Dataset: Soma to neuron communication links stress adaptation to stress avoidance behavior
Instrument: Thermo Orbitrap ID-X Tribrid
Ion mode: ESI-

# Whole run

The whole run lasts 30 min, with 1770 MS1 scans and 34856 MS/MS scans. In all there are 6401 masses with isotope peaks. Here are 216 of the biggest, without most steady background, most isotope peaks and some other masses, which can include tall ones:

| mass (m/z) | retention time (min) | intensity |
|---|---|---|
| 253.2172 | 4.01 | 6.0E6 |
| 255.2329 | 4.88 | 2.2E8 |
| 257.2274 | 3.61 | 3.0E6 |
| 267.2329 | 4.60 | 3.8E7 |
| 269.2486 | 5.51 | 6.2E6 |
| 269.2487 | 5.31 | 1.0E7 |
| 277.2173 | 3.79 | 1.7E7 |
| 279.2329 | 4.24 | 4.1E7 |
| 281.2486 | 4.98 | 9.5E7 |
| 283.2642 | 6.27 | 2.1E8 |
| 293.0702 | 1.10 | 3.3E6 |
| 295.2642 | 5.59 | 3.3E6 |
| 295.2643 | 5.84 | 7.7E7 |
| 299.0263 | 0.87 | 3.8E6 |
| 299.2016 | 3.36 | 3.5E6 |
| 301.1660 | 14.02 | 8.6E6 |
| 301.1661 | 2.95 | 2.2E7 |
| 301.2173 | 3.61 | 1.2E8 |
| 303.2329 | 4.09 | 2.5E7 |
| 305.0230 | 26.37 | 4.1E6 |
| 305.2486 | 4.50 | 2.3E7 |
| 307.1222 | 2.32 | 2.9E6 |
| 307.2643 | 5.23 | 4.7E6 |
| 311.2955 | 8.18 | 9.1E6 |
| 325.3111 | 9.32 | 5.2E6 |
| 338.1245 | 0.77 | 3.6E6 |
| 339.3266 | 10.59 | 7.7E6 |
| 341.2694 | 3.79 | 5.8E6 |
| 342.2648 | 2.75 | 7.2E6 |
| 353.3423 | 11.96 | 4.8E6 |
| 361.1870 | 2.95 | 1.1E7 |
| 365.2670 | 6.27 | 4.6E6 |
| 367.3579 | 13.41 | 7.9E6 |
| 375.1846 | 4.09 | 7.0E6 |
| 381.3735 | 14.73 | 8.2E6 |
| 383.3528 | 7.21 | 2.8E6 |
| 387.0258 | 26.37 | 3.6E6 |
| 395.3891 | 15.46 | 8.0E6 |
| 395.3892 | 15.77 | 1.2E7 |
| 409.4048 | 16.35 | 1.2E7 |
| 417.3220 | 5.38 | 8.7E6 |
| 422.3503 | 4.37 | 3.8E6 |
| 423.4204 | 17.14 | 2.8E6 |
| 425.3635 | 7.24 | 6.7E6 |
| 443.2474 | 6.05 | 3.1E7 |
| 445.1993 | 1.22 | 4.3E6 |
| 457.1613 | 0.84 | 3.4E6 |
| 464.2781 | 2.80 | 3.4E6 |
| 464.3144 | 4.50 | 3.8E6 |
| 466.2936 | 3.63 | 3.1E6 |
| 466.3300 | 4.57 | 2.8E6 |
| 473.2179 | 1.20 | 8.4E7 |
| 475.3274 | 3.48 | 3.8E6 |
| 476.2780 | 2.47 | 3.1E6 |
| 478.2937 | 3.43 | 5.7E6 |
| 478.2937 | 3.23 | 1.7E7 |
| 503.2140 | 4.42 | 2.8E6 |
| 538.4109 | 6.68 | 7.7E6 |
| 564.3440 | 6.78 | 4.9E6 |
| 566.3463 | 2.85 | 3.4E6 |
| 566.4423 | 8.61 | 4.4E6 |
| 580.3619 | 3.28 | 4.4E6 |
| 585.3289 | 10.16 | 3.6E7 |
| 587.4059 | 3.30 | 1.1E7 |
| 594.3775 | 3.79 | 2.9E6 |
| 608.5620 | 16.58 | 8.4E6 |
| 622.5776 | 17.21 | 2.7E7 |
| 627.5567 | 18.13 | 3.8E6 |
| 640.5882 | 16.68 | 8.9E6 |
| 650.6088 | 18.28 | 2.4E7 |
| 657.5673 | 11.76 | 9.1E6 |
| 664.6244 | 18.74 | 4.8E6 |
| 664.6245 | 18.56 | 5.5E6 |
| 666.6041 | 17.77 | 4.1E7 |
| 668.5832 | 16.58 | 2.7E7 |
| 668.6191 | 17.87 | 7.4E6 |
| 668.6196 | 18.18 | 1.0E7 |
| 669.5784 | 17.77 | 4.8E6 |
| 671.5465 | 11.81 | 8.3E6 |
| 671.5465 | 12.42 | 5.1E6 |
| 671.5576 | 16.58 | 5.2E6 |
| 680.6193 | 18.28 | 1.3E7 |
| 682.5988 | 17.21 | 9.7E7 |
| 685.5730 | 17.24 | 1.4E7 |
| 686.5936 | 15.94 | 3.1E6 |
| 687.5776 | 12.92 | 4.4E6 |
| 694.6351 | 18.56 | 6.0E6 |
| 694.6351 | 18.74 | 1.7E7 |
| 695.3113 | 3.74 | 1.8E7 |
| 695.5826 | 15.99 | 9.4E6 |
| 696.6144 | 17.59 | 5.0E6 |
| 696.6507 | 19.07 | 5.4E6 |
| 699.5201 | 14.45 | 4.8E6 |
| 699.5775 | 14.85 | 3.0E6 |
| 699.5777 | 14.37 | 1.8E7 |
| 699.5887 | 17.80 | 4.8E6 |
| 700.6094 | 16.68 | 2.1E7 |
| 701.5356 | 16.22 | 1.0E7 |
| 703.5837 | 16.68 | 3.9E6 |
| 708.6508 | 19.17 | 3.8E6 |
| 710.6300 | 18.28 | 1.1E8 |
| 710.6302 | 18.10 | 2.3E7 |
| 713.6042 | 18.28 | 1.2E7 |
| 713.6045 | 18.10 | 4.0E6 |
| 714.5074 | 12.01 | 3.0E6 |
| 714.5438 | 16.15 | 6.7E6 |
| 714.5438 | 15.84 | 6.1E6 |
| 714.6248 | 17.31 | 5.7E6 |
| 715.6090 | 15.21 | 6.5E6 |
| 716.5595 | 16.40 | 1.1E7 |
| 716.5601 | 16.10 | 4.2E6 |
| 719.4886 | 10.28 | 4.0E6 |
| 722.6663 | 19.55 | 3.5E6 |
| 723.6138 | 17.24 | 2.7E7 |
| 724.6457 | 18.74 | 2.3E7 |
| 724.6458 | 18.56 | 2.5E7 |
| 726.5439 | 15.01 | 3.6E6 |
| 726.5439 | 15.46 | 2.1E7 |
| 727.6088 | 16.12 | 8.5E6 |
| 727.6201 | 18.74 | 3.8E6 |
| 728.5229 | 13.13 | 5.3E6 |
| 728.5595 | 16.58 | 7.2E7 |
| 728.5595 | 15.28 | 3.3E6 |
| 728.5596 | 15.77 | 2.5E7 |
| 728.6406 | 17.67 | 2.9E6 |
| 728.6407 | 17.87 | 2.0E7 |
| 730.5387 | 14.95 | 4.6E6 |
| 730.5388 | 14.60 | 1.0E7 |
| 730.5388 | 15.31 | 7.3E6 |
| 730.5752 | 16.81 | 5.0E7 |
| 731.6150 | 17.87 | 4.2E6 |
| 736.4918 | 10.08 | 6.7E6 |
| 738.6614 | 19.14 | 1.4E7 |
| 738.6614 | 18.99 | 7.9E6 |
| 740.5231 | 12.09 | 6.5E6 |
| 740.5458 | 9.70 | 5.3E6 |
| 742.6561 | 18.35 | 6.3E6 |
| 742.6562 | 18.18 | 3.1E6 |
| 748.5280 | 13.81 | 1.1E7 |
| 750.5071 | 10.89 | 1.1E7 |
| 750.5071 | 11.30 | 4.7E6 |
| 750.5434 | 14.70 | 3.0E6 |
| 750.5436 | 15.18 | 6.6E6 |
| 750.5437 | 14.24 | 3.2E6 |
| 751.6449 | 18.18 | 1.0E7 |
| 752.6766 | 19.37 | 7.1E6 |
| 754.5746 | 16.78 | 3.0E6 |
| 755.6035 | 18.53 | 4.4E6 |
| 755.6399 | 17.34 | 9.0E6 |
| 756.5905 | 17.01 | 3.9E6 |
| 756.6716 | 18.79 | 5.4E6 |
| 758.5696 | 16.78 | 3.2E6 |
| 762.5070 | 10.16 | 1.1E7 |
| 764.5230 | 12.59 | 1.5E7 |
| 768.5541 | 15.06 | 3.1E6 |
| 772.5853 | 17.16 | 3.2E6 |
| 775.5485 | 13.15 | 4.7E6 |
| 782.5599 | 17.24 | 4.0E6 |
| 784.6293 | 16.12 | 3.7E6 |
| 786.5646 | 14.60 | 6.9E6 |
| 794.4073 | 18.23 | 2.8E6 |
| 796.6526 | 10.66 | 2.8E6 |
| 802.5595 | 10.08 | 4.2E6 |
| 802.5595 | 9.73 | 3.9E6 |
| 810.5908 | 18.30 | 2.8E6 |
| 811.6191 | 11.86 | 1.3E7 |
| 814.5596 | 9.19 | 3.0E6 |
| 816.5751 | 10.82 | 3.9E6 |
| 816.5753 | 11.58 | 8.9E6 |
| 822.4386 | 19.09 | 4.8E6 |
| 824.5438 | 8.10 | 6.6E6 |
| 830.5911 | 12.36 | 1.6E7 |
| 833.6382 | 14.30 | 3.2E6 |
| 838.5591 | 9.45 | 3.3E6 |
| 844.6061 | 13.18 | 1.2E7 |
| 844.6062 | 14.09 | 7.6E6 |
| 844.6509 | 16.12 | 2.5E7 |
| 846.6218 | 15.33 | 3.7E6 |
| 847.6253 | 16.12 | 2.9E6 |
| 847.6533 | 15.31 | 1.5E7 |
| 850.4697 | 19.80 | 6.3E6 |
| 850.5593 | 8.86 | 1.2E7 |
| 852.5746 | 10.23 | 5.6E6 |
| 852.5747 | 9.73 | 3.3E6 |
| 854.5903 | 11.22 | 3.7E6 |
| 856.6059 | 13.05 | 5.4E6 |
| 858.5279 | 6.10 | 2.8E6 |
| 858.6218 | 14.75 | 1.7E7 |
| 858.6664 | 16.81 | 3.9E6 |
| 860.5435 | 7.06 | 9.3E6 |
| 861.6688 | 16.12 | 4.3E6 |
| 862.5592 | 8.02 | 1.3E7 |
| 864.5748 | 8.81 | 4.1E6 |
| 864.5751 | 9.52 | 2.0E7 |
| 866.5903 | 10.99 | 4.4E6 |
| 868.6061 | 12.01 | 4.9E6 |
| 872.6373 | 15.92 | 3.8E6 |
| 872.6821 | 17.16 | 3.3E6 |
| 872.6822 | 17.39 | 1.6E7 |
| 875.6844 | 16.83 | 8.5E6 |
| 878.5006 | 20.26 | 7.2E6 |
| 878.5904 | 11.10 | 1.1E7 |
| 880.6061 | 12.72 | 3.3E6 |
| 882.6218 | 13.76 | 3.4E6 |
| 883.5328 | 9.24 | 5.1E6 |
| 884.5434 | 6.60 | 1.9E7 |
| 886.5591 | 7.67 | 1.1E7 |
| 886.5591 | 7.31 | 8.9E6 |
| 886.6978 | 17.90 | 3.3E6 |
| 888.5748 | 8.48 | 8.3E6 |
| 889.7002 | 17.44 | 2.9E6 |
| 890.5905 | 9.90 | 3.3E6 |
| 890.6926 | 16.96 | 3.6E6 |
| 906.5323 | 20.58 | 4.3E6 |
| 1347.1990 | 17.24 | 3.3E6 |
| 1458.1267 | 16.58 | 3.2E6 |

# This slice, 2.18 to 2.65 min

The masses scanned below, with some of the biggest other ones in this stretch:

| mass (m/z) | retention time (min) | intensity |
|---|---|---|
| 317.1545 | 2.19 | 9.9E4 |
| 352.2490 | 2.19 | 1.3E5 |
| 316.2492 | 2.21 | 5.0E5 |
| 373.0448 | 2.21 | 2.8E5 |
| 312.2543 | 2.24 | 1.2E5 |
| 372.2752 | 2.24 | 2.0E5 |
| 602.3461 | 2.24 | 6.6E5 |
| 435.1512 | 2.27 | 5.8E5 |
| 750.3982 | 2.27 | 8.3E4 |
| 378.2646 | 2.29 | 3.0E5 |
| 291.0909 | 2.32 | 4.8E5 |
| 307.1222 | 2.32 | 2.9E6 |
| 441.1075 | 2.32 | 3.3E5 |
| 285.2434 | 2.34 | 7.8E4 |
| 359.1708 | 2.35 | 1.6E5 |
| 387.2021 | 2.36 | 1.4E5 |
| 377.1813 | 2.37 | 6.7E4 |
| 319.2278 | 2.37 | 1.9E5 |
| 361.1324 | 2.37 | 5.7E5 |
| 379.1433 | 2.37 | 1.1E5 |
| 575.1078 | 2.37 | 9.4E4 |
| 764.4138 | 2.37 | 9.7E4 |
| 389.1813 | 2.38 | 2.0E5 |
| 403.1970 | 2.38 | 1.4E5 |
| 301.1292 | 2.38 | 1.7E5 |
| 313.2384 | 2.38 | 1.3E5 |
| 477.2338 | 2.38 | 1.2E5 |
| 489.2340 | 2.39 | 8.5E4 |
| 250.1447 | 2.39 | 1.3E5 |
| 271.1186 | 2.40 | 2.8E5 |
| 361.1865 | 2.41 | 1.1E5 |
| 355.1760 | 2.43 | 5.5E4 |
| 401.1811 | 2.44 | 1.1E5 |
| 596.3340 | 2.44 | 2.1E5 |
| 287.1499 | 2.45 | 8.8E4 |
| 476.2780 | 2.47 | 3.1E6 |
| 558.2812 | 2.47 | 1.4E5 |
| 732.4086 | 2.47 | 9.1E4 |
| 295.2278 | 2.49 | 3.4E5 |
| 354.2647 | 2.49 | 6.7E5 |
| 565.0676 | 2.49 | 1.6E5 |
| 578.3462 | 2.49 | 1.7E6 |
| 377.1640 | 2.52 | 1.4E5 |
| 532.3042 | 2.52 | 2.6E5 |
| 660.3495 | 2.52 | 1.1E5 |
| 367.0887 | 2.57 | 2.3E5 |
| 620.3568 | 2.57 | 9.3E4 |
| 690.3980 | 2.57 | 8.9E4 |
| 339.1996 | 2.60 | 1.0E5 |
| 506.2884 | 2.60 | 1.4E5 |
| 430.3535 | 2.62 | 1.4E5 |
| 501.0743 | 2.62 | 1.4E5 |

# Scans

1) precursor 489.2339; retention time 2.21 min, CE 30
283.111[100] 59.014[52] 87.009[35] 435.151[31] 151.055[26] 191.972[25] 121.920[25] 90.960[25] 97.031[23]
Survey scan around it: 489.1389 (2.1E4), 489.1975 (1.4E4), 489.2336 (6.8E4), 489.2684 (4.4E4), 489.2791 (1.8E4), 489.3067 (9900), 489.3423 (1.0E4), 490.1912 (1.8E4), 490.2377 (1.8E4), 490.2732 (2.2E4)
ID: Tentative composition C23H37O11-. A better scan would help confirm this. Some main peaks are unassigned, so the spectrum may be mixed. The spectrum may be mixed.

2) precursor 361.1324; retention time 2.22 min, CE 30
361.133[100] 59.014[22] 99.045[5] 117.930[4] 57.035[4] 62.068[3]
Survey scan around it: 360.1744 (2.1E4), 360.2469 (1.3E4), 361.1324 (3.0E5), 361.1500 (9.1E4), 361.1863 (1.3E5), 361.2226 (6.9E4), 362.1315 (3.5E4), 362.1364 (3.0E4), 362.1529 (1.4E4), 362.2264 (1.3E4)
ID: Ranked ion formulas (unconfirmed): C16H25O7S-, score 0.88. The first would be C16H26O7S as [M-H]-. Assuming C16H25O7S-: assigned ions: 99.045 C5H7O2-, 59.014 C2H3O2-, 57.035 C3H5O-. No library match.

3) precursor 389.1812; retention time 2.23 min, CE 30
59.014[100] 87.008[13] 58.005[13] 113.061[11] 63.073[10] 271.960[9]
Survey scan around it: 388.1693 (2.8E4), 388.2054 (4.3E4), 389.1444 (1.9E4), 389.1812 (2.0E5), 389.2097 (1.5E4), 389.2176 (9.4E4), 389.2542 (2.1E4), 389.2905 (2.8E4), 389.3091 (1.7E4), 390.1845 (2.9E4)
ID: Ion formula C18H29O9-; adduct and structure open.
Peak formulas, by exact mass: 59.014 = C2H3O2- | 87.008 = C3H3O3- | 113.061 = C6H9O2-

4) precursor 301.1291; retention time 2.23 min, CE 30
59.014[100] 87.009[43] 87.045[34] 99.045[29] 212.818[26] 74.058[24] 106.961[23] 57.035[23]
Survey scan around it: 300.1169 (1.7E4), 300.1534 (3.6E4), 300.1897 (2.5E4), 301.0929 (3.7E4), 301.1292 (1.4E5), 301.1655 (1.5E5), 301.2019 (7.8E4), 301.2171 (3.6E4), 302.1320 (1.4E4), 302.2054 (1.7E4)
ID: Ion formula C14H21O7-; adduct and structure open.
Peak formulas, by exact mass: 57.035 = C3H5O- | 59.014 = C2H3O2- | 87.009 = C3H3O3- | 87.045 = C4H7O2- | 99.045 = C5H7O2-

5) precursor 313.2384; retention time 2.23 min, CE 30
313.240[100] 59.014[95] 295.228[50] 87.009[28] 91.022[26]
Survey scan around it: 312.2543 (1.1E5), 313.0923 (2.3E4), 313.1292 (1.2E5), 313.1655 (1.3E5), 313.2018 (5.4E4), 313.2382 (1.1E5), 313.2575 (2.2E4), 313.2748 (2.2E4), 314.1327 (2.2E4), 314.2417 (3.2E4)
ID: Tentative composition C18H33O4-. The spectrum may be mixed.
Peak formulas, by exact mass: 59.014 = C2H3O2- | 87.009 = C3H3O3- | 295.228 = C18H31O3- loss of H2O | 313.240 = C18H33O4- precursor

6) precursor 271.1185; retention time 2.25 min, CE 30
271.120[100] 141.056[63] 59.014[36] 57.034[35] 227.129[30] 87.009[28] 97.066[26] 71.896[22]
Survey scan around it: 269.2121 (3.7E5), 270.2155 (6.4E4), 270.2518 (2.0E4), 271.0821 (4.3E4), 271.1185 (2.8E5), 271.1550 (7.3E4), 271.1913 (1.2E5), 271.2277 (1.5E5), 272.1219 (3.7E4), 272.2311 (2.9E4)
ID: Ion formula C13H19O6-; adduct and structure open.
Peak formulas, by exact mass: 57.034 = C3H5O- | 59.014 = C2H3O2- | 87.009 = C3H3O3- loss of C10H16O3 | 97.066 = C6H9O- loss of C7H10O5 | 141.056 = C7H9O3- loss of C6H10O3 | 227.129 = C12H19O4- loss of CO2 | 271.120 = C13H19O6- precursor

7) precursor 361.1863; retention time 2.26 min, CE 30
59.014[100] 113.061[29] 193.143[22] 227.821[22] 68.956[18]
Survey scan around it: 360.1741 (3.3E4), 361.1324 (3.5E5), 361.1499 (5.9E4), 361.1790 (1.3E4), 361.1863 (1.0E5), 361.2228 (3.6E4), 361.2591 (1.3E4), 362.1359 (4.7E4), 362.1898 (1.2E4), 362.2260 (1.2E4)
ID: Ion formula C17H29O8-; adduct and structure open.
Peak formulas, by exact mass: 59.014 = C2H3O2- | 113.061 = C6H9O2-

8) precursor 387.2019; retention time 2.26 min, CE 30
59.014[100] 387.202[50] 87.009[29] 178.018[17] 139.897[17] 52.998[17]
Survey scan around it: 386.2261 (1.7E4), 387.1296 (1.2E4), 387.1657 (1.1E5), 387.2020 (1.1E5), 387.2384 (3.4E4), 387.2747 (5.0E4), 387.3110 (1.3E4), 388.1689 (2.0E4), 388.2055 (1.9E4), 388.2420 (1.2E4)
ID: Ion formula C19H31O8-; adduct and structure open.
Peak formulas, by exact mass: 59.014 = C2H3O2- | 87.009 = C3H3O3- | 387.202 = C19H31O8- precursor

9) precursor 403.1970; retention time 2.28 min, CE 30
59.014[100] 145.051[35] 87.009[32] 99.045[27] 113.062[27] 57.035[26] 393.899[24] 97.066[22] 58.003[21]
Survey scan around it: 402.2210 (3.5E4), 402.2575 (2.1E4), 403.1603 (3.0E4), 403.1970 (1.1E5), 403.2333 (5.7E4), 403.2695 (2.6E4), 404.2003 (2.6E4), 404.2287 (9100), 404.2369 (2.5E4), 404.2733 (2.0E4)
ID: Ion formula C19H31O9-; adduct and structure open.
Peak formulas, by exact mass: 57.035 = C3H5O- | 59.014 = C2H3O2- | 87.009 = C3H3O3- | 97.066 = C6H9O- | 99.045 = C5H7O2- | 145.051 = C6H9O4-

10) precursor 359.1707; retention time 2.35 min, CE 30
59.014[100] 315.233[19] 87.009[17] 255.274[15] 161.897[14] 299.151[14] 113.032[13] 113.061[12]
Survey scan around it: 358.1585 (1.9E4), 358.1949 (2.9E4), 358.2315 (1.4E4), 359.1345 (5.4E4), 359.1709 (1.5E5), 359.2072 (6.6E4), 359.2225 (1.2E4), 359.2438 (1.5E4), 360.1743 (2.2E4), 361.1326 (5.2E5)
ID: Ion formula C17H27O8-; adduct and structure open.
Peak formulas, by exact mass: 59.014 = C2H3O2- | 87.009 = C3H3O3- | 113.061 = C6H9O2-

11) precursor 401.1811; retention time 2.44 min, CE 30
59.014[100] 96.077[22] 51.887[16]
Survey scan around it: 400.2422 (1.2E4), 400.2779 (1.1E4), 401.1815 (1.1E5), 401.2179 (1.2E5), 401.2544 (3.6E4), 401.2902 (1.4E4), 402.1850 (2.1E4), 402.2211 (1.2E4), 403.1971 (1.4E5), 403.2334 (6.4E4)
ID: Tentative composition C19H29O9-. A better scan would help confirm this. The spectrum may be mixed.
Peak formulas, by exact mass: 59.014 = C2H3O2-

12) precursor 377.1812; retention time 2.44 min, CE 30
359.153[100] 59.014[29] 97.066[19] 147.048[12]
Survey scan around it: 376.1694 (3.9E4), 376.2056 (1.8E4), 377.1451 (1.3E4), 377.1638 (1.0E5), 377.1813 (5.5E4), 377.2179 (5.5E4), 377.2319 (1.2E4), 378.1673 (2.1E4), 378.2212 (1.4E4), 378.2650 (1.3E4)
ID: Tentative composition C17H29O9-. A better scan would help confirm this. Some main peaks are unassigned, so the spectrum may be mixed. The spectrum may be mixed.

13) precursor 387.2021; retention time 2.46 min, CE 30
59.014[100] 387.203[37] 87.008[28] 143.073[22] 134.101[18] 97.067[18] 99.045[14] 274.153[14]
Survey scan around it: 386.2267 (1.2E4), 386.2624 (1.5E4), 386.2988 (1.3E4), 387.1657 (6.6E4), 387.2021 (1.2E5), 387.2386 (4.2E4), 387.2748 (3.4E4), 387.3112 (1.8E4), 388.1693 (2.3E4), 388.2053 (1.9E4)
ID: Ion formula C19H31O8-; adduct and structure open.
Peak formulas, by exact mass: 59.014 = C2H3O2- | 87.008 = C3H3O3- | 97.067 = C6H9O- | 99.045 = C5H7O2- | 387.203 = C19H31O8- precursor

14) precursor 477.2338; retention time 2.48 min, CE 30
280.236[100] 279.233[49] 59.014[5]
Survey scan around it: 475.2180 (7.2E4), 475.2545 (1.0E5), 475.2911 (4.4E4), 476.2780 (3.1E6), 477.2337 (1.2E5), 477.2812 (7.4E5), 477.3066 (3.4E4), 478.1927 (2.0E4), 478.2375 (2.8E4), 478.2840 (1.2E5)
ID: Tentative composition C22H37O11-. A better scan would help confirm this. Some main peaks are unassigned, so the spectrum may be mixed. The spectrum may be mixed.

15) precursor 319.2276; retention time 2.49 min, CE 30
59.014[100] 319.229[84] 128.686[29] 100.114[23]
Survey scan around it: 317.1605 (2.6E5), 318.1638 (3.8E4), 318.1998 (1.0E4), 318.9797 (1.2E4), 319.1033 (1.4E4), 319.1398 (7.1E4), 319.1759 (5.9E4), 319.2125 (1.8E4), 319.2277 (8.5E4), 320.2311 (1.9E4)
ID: Ion C20H31O3-, likely [M-H]- of C20H32O3; structure open. A better scan would help confirm this. The spectrum may be mixed.
Peak formulas, by exact mass: 59.014 = C2H3O2- | 319.229 = C20H31O3- precursor

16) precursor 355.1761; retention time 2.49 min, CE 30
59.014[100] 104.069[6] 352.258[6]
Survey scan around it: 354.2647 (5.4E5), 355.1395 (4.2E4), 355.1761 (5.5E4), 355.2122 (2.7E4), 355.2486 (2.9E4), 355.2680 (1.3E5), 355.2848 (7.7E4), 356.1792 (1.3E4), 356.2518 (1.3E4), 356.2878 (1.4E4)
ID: Tentative composition C18H27O7-. The spectrum may be mixed.
Peak formulas, by exact mass: 59.014 = C2H3O2-

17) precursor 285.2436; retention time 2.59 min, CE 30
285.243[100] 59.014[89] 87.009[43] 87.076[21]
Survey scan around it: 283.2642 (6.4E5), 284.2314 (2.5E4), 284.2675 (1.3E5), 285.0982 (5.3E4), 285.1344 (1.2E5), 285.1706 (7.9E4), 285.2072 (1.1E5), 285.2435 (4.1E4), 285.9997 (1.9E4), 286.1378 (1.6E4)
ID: Tentative composition C17H33O3-. A better scan would help confirm this. The spectrum may be mixed.
Peak formulas, by exact mass: 59.014 = C2H3O2- | 87.009 = C3H3O3- loss of C14H30 | 285.243 = C17H33O3- precursor

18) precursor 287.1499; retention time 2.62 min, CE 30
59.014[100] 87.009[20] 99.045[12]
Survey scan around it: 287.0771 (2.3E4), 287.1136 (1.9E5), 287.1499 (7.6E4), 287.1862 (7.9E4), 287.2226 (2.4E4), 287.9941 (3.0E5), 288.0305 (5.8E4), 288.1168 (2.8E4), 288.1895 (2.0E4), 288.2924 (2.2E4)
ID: Ion formula C14H23O6-; adduct and structure open.
Peak formulas, by exact mass: 59.014 = C2H3O2- | 87.009 = C3H3O3- | 99.045 = C5H7O2- loss of C9H16O4

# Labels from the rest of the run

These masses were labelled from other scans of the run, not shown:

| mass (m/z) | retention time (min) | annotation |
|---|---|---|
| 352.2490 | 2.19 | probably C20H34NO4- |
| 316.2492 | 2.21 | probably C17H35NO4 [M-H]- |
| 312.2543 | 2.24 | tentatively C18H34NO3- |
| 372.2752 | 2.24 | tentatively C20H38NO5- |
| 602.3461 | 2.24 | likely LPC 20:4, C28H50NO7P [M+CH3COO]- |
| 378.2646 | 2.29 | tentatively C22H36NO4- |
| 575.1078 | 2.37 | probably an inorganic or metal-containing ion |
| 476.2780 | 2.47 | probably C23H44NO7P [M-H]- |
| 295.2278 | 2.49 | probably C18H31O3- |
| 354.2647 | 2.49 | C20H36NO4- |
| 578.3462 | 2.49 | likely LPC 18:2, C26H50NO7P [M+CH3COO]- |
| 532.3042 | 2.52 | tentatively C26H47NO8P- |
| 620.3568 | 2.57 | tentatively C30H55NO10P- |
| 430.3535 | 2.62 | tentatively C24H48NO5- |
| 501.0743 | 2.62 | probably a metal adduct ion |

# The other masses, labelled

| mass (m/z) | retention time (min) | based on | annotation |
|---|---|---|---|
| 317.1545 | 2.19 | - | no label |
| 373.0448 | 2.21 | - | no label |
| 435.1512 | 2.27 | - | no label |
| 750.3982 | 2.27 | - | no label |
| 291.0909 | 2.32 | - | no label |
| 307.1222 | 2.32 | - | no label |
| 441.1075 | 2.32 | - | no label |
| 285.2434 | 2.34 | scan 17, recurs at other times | tentatively C17H33O3- (the spectrum may be mixed) (perhaps background, or a peak's tail) |
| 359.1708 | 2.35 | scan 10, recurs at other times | C17H27O8- (perhaps background, or a peak's tail) |
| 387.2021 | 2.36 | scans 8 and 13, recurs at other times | C19H31O8- (perhaps background, or a peak's tail) |
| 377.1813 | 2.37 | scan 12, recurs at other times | tentatively C17H29O9- (the spectrum may be mixed) (perhaps background, or a peak's tail) |
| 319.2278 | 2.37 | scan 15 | probably C20H32O3 [M-H]- (the spectrum may be mixed) |
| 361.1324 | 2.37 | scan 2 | no label |
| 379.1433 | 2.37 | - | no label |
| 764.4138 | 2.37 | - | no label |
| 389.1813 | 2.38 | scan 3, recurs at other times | C18H29O9- (perhaps background, or a peak's tail) |
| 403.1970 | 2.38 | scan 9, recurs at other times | C19H31O9- (perhaps background, or a peak's tail) |
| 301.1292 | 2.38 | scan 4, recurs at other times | C14H21O7- (perhaps background, or a peak's tail) |
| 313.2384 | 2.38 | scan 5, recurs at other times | tentatively C18H33O4- (the spectrum may be mixed) (perhaps background, or a peak's tail) |
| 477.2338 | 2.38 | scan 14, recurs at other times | tentatively C22H37O11- (the spectrum may be mixed) (perhaps background, or a peak's tail) |
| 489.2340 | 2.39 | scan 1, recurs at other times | tentatively C23H37O11- (the spectrum may be mixed) (perhaps background, or a peak's tail) |
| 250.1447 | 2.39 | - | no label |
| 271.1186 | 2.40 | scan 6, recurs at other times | C13H19O6- (perhaps background, or a peak's tail) |
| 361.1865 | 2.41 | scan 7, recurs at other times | C17H29O8- (perhaps background, or a peak's tail) |
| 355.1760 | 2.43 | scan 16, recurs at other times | tentatively C18H27O7- (the spectrum may be mixed) (perhaps background, or a peak's tail) |
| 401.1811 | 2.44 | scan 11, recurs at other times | tentatively C19H29O9- (the spectrum may be mixed) (perhaps background, or a peak's tail) |
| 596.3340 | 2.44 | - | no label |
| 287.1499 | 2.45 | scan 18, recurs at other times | C14H23O6- (perhaps background, or a peak's tail) |
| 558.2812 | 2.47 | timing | probably [M-H+CH3COONa]- of the molecule that gives 476.2780 (C23H44NO7P) |
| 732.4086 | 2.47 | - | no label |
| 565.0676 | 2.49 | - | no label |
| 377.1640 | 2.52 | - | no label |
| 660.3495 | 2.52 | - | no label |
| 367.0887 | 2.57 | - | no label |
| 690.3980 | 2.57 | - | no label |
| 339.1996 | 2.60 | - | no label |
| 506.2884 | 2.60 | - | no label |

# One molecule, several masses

- At 2.47 min, 2 masses probably come from one molecule, C23H44NO7P: 476.2780 [M-H]- and 558.2812 [M-H+CH3COONa]-.